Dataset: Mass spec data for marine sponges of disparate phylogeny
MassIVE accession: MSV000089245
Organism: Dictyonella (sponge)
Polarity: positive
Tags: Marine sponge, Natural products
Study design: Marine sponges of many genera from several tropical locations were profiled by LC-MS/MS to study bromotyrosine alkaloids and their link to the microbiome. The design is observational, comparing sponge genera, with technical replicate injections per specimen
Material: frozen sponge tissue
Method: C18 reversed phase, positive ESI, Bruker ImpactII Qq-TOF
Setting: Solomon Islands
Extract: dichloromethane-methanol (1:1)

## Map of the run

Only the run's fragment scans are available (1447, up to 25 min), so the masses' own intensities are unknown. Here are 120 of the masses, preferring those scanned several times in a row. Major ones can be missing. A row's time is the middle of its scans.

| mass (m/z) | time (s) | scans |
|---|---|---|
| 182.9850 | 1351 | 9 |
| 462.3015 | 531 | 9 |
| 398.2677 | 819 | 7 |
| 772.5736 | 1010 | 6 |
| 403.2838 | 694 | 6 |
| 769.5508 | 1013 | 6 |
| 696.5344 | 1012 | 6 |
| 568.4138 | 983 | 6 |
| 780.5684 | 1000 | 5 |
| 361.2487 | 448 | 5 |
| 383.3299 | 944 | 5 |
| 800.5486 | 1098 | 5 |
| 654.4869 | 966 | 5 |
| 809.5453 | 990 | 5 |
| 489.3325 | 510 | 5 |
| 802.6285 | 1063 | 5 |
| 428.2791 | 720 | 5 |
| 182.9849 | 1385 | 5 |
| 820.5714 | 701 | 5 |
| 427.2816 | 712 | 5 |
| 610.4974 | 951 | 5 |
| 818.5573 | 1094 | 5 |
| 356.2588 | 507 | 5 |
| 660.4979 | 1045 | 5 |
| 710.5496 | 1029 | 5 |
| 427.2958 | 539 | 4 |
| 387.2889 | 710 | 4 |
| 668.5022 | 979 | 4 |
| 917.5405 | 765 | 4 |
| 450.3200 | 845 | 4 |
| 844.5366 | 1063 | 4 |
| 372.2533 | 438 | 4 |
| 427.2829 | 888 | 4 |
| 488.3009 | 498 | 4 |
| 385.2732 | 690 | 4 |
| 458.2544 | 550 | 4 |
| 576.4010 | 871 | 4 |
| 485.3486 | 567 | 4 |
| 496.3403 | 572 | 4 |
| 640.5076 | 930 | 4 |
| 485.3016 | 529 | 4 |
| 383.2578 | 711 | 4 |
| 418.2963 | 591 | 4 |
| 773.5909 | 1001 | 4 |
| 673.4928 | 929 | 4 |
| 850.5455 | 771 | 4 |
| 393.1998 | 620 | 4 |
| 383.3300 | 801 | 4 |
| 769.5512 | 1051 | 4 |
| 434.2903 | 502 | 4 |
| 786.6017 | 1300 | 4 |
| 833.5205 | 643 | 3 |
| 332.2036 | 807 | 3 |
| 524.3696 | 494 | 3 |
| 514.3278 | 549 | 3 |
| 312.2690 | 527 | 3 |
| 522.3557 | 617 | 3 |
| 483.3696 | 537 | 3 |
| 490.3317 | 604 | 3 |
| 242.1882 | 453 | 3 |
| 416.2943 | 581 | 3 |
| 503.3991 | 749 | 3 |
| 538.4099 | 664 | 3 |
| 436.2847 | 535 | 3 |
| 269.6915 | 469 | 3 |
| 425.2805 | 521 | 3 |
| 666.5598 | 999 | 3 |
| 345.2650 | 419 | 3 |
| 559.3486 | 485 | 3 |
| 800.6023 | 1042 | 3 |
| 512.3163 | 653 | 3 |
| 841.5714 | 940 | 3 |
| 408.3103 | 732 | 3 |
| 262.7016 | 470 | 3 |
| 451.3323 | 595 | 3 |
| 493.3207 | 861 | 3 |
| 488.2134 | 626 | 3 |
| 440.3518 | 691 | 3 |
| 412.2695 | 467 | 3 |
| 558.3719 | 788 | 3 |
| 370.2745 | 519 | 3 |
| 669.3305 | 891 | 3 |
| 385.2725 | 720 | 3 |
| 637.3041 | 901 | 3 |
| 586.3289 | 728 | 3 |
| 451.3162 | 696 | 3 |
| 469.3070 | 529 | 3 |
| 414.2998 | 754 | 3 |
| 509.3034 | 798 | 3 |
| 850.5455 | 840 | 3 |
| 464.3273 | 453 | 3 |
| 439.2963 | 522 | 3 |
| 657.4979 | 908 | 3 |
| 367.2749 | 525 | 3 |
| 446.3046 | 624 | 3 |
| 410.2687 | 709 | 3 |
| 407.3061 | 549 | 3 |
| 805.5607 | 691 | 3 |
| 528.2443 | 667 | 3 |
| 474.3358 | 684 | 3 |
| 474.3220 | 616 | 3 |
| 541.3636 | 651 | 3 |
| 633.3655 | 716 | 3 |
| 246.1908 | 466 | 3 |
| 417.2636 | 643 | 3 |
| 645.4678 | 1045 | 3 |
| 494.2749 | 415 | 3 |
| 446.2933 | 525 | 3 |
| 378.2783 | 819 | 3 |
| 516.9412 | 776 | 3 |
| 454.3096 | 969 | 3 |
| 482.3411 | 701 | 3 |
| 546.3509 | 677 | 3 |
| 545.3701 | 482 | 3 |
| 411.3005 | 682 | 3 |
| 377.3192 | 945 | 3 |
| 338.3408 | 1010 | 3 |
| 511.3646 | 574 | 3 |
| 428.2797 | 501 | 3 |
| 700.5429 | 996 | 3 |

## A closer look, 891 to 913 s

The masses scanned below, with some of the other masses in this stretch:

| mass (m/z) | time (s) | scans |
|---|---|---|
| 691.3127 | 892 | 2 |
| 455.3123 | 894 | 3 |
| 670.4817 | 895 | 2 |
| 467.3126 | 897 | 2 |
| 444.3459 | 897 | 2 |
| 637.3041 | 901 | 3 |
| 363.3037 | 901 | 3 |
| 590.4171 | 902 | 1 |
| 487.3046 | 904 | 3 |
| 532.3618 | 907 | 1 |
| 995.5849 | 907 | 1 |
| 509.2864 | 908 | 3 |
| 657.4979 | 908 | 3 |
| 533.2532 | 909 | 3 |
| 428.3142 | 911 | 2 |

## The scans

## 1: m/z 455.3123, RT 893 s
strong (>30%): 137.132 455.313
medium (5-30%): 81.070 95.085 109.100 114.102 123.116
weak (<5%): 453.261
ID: Ion formula probably C27H44NaO4+.
Peaks:
  81.070 C6H9+
  95.085 C7H11+
  109.100 C8H13+
  123.116 C9H15+
  455.313 C27H44NaO4+ precursor

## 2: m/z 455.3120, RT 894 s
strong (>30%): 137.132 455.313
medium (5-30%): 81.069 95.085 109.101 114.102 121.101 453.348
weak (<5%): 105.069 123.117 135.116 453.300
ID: Ion formula probably C27H44NaO4+.
Peaks:
  81.069 C6H9+
  95.085 C7H11+
  105.069 C8H9+
  109.101 C8H13+
  121.101 C9H13+
  123.117 C9H15+
  135.116 C10H15+
  455.313 C27H44NaO4+ precursor

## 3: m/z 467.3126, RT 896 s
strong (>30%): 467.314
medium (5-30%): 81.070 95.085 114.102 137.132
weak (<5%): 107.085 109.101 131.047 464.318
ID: Ion formula probably C28H44NaO4+. Another ion of the same compound would help confirm this.
Peaks:
  81.070 C6H9+
  95.085 C7H11+
  107.085 C8H11+
  109.101 C8H13+
  131.047 C7H8NaO+
  467.314 C28H44NaO4+ precursor

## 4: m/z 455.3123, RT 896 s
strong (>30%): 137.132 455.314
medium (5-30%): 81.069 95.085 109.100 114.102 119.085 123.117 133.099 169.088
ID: Ion formula probably C27H44NaO4+.
Peaks:
  81.069 C6H9+
  95.085 C7H11+
  109.100 C8H13+
  119.085 C9H11+
  123.117 C9H15+
  455.314 C27H44NaO4+ precursor

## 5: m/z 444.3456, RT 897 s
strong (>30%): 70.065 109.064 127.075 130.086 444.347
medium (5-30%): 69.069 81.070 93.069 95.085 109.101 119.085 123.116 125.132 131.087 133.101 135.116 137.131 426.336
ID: Ion formula C28H46NO3+; adduct and structure open.
Peaks:
  69.069 C5H9+
  70.065 C4H8N+
  81.070 C6H9+
  93.069 C7H9+
  95.085 C7H11+
  109.064 C7H9O+
  109.101 C8H13+
  119.085 C9H11+
  123.116 C9H15+
  125.132 C9H17+
  127.075 C7H11O2+
  130.086 C6H12NO2+
  133.101 C10H13+
  135.116 C10H15+
  426.336 C28H44NO2+ (loss of H2O)
  444.347 C28H46NO3+ precursor

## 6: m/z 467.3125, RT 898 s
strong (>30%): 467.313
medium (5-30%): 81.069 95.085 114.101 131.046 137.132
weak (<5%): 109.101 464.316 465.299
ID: Ion formula probably C28H44NaO4+. Another ion of the same compound would help confirm this.
Peaks:
  81.069 C6H9+
  95.085 C7H11+
  109.101 C8H13+
  131.046 C7H8NaO+
  467.313 C28H44NaO4+ precursor

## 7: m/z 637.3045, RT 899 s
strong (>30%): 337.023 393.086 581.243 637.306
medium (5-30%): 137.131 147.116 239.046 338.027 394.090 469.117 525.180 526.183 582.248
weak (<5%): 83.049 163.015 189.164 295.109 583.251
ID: Ion formula probably C33H51O8P2+.
Peaks:
  83.049 C5H7O+
  147.116 C11H15+
  163.015 C5H8O4P+
  189.164 C14H21+
  239.046 C11H12O4P+
  393.086 C15H23O8P2+
  469.117 C21H27O8P2+
  525.180 C25H35O8P2+
  581.243 C29H43O8P2+ (loss of C4H8)
  637.306 C33H51O8P2+ precursor
Ranked candidates for C33H50O8P2 [M+H]+:
  0.47 CC(C)(C)c1ccc(OP2(=O)OCC3(CO2)COP(=O)(Oc2ccc(C(C)(C)C)cc2C(C)(C)C)OC3)c(C(C)(C)C)c1
  0.53 none of these

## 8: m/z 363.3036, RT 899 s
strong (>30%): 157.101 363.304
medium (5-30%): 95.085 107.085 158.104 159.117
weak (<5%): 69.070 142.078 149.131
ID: Ion formula probably C27H39+.
Peaks:
  69.070 C5H9+
  95.085 C7H11+
  107.085 C8H11+
  149.131 C11H17+
  157.101 C12H13+
  159.117 C12H15+
  363.304 C27H39+ precursor
Ranked candidates for C27H42O2 [M+H-2H2O]+:
  0.18 CC(C)=CCCC(C)C1CCC2C3=CC=C4CC(O)CC(O)C4(C)C3CCC21C
  0.07 CC(C)=CCCC(C)C1CCC2C(C=CC3=C(C)C(O)CC(O)C3)=CCCC21C
  0.03 CC(C)CC=CC(C)C1CCC2C3=CC=C4C(O)C(O)CCC4(C)C3CCC21C (in silico)
  0.72 none of these

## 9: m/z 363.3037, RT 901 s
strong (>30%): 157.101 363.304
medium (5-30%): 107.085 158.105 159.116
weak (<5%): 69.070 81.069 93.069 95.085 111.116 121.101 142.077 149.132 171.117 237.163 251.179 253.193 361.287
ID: Ion formula probably C27H39+.
Peaks:
  69.070 C5H9+
  81.069 C6H9+
  93.069 C7H9+
  95.085 C7H11+
  107.085 C8H11+
  111.116 C8H15+
  121.101 C9H13+
  149.132 C11H17+
  157.101 C12H13+
  159.116 C12H15+
  171.117 C13H15+
  237.163 C18H21+
  251.179 C19H23+
  253.193 C19H25+
  363.304 C27H39+ precursor
Ranked candidates for C27H42O2 [M+H-2H2O]+:
  0.18 CC(C)=CCCC(C)C1CCC2C3=CC=C4CC(O)CC(O)C4(C)C3CCC21C
  0.07 CC(C)=CCCC(C)C1CCC2C(C=CC3=C(C)C(O)CC(O)C3)=CCCC21C
  0.03 CC(C)CC=CC(C)C1CCC2C3=CC=C4C(O)C(O)CCC4(C)C3CCC21C (in silico)
  0.72 none of these

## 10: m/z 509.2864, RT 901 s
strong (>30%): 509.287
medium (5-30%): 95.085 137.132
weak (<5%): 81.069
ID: Ion formula probably C29H42NaO6+.
Peaks:
  81.069 C6H9+
  95.085 C7H11+
  509.287 C29H42NaO6+ precursor
Ranked candidates for C29H42O6 [M+Na]+:
  0.37 Neomanoalide 24,25-diacetate, CC(=O)OCC(=CCC1OC(=O)C=C1COC(C)=O)CCC=C(C)CCC1=C(C)CCCC1(C)C
  0.63 none of these

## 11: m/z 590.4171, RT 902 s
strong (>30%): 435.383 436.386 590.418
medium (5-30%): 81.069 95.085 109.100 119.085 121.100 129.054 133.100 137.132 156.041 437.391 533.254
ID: A weak lead: LPE 26:2, C31H60NO7P, [M+H]+.
Peaks:
  81.069 C6H9+
  95.085 C7H11+
  109.100 C8H13+
  119.085 C9H11+
  121.100 C9H13+
  129.054 C6H9O3+
  133.100 C10H13+
  156.041 C3H11NO4P+
  435.383 C28H51O3+
  590.418 C31H61NO7P+ precursor

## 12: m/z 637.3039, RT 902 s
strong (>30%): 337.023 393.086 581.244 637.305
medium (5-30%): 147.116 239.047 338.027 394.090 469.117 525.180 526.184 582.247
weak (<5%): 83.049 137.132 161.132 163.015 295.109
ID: Ion formula probably C33H51O8P2+.
Peaks:
  83.049 C5H7O+
  147.116 C11H15+
  161.132 C12H17+
  163.015 C5H8O4P+
  393.086 C15H23O8P2+
  469.117 C21H27O8P2+
  525.180 C25H35O8P2+
  581.244 C29H43O8P2+ (loss of C4H8)
  637.305 C33H51O8P2+ precursor
Ranked candidates for C33H50O8P2 [M+H]+:
  0.47 CC(C)(C)c1ccc(OP2(=O)OCC3(CO2)COP(=O)(Oc2ccc(C(C)(C)C)cc2C(C)(C)C)OC3)c(C(C)(C)C)c1
  0.53 none of these

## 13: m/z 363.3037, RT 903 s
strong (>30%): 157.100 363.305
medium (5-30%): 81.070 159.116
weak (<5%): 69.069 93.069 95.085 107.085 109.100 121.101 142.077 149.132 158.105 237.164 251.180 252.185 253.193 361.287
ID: Ion formula probably C27H39+.
Peaks:
  69.069 C5H9+
  81.070 C6H9+
  93.069 C7H9+
  95.085 C7H11+
  107.085 C8H11+
  109.100 C8H13+
  121.101 C9H13+
  149.132 C11H17+
  157.100 C12H13+
  159.116 C12H15+
  237.164 C18H21+
  251.180 C19H23+
  253.193 C19H25+
  363.305 C27H39+ precursor
Ranked candidates for C27H42O2 [M+H-2H2O]+:
  0.18 CC(C)=CCCC(C)C1CCC2C3=CC=C4CC(O)CC(O)C4(C)C3CCC21C
  0.07 CC(C)=CCCC(C)C1CCC2C(C=CC3=C(C)C(O)CC(O)C3)=CCCC21C
  0.03 CC(C)CC=CC(C)C1CCC2C3=CC=C4C(O)C(O)CCC4(C)C3CCC21C (in silico)
  0.72 none of these

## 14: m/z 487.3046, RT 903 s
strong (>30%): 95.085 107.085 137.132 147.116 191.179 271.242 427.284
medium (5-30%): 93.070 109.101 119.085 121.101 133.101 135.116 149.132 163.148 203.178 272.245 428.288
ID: Ion formula probably C29H43O6+.
Peaks:
  93.070 C7H9+
  95.085 C7H11+
  107.085 C8H11+
  109.101 C8H13+
  119.085 C9H11+
  121.101 C9H13+
  133.101 C10H13+
  135.116 C10H15+
  147.116 C11H15+
  149.132 C11H17+
  163.148 C12H19+
  191.179 C14H23+
  203.178 C15H23+
  271.242 C20H31+
  427.284 C27H39O4+ (loss of C2H4O2)

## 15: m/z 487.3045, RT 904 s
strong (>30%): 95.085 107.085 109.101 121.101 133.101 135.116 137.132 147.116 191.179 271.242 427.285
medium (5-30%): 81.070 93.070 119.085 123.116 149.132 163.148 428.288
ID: Ion formula probably C29H43O6+.
Peaks:
  81.070 C6H9+
  93.070 C7H9+
  95.085 C7H11+
  107.085 C8H11+
  109.101 C8H13+
  119.085 C9H11+
  121.101 C9H13+
  123.116 C9H15+
  133.101 C10H13+
  135.116 C10H15+
  147.116 C11H15+
  149.132 C11H17+
  163.148 C12H19+
  191.179 C14H23+
  271.242 C20H31+
  427.285 C27H39O4+ (loss of C2H4O2)

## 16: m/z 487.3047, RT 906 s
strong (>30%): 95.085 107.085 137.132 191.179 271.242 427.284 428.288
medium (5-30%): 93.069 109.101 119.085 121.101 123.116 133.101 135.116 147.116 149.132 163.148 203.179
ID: Ion formula probably C29H43O6+.
Peaks:
  93.069 C7H9+
  95.085 C7H11+
  107.085 C8H11+
  109.101 C8H13+
  119.085 C9H11+
  121.101 C9H13+
  123.116 C9H15+
  133.101 C10H13+
  135.116 C10H15+
  147.116 C11H15+
  149.132 C11H17+
  163.148 C12H19+
  191.179 C14H23+
  203.179 C15H23+
  271.242 C20H31+
  427.284 C27H39O4+ (loss of C2H4O2)

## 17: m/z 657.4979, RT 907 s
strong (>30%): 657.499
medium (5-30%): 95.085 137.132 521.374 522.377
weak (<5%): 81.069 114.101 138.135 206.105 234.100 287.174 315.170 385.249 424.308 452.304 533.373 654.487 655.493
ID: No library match. Formula: undetermined. By mass alone: 114.101 C5H12N3+, 95.085 C7H11+, 81.069 C6H9+.

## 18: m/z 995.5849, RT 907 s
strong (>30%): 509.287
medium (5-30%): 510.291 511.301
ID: Ion formula probably C58H84NaO12+.

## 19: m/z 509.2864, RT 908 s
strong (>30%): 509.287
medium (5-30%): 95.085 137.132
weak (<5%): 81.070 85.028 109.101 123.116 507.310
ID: Ion formula probably C29H42NaO6+. Another ion of the same compound would help confirm this.
Peaks:
  81.070 C6H9+
  85.028 C4H5O2+
  95.085 C7H11+
  109.101 C8H13+
  123.116 C9H15+
  509.287 C29H42NaO6+ precursor

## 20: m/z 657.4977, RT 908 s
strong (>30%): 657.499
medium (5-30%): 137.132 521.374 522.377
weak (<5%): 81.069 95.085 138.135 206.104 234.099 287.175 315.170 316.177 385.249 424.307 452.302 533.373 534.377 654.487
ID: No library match. Formula: undetermined. By mass alone: 81.069 C6H9+.

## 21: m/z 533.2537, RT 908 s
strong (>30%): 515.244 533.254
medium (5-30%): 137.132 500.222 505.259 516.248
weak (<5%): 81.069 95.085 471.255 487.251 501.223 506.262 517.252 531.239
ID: Ion formula probably C33H33N4O3+.
Peaks:
  81.069 C6H9+
  95.085 C7H11+
  471.255 C32H31N4+ (loss of CH2O3)
  487.251 C32H31N4O+ (loss of CH2O2)
  505.259 C32H33N4O2+ (loss of CO)
  515.244 C33H31N4O2+ (loss of H2O)
  533.254 C33H33N4O3+ precursor

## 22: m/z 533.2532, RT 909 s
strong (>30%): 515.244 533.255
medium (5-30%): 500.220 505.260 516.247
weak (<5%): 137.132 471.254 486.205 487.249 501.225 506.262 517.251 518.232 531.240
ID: Ion formula probably C33H33N4O3+.
Peaks:
  471.254 C32H31N4+ (loss of CH2O3)
  487.249 C32H31N4O+ (loss of CH2O2)
  505.260 C32H33N4O2+ (loss of CO)
  515.244 C33H31N4O2+ (loss of H2O)
  533.255 C33H33N4O3+ precursor

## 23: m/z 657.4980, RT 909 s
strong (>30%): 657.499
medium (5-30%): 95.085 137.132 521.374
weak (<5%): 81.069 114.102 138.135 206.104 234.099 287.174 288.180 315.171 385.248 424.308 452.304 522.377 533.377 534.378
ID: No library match. Ranked ion formulas (unconfirmed): C43H65N2O3+, score 0.11. By mass alone: 81.069 C6H9+.

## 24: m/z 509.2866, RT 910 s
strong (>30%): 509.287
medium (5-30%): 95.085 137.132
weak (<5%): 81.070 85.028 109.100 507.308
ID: Ion formula probably C29H42NaO6+. Another ion of the same compound would help confirm this.
Peaks:
  81.070 C6H9+
  85.028 C4H5O2+
  95.085 C7H11+
  109.100 C8H13+
  509.287 C29H42NaO6+ precursor

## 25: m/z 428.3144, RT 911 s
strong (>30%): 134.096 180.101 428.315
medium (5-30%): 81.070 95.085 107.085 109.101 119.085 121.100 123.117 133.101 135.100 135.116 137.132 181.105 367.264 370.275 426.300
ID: C27H42NO3+; most likely C27H41NO3 as [M+H]+. No structure assigned. Class: Macrolide lactams.
Peaks:
  81.070 C6H9+
  95.085 C7H11+
  107.085 C8H11+
  109.101 C8H13+
  119.085 C9H11+
  121.100 C9H13+
  123.117 C9H15+
  133.101 C10H13+
  134.096 C9H12N+
  135.116 C10H15+
  180.101 C10H14NO2+
  367.264 C25H35O2+ (loss of C2H7NO)
  370.275 C24H36NO2+ (loss of C3H6O)
  428.315 C27H42NO3+ precursor
Ranked candidates for C27H41NO3 [M+H]+:
  0.16 C=CCCCC1CC(C)CCC(C)CC(C)C(=O)N(C)C(Cc2ccccc2)C(=O)O1
  0.84 none of these

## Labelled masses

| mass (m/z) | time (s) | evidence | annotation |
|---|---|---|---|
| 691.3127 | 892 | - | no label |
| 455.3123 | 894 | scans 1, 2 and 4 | tentatively C27H44NaO4+ |
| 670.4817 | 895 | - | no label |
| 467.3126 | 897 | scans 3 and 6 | tentatively C28H44NaO4+ |
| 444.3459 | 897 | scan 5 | C28H46NO3+ |
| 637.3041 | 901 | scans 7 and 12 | tentatively C33H51O8P2+ |
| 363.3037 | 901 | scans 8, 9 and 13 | tentatively C27H39+ |
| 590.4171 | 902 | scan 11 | tentatively LPE 26:2, C31H60NO7P [M+H]+ |
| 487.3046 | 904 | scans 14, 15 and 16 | tentatively C29H43O6+ |
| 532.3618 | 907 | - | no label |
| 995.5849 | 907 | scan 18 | tentatively C58H84NaO12+ |
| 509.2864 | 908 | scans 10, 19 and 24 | tentatively C29H42NaO6+ |
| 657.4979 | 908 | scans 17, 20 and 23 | no label |
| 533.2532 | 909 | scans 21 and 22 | tentatively C33H33N4O3+ |
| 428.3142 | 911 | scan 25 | probably C27H41NO3 [M+H]+ |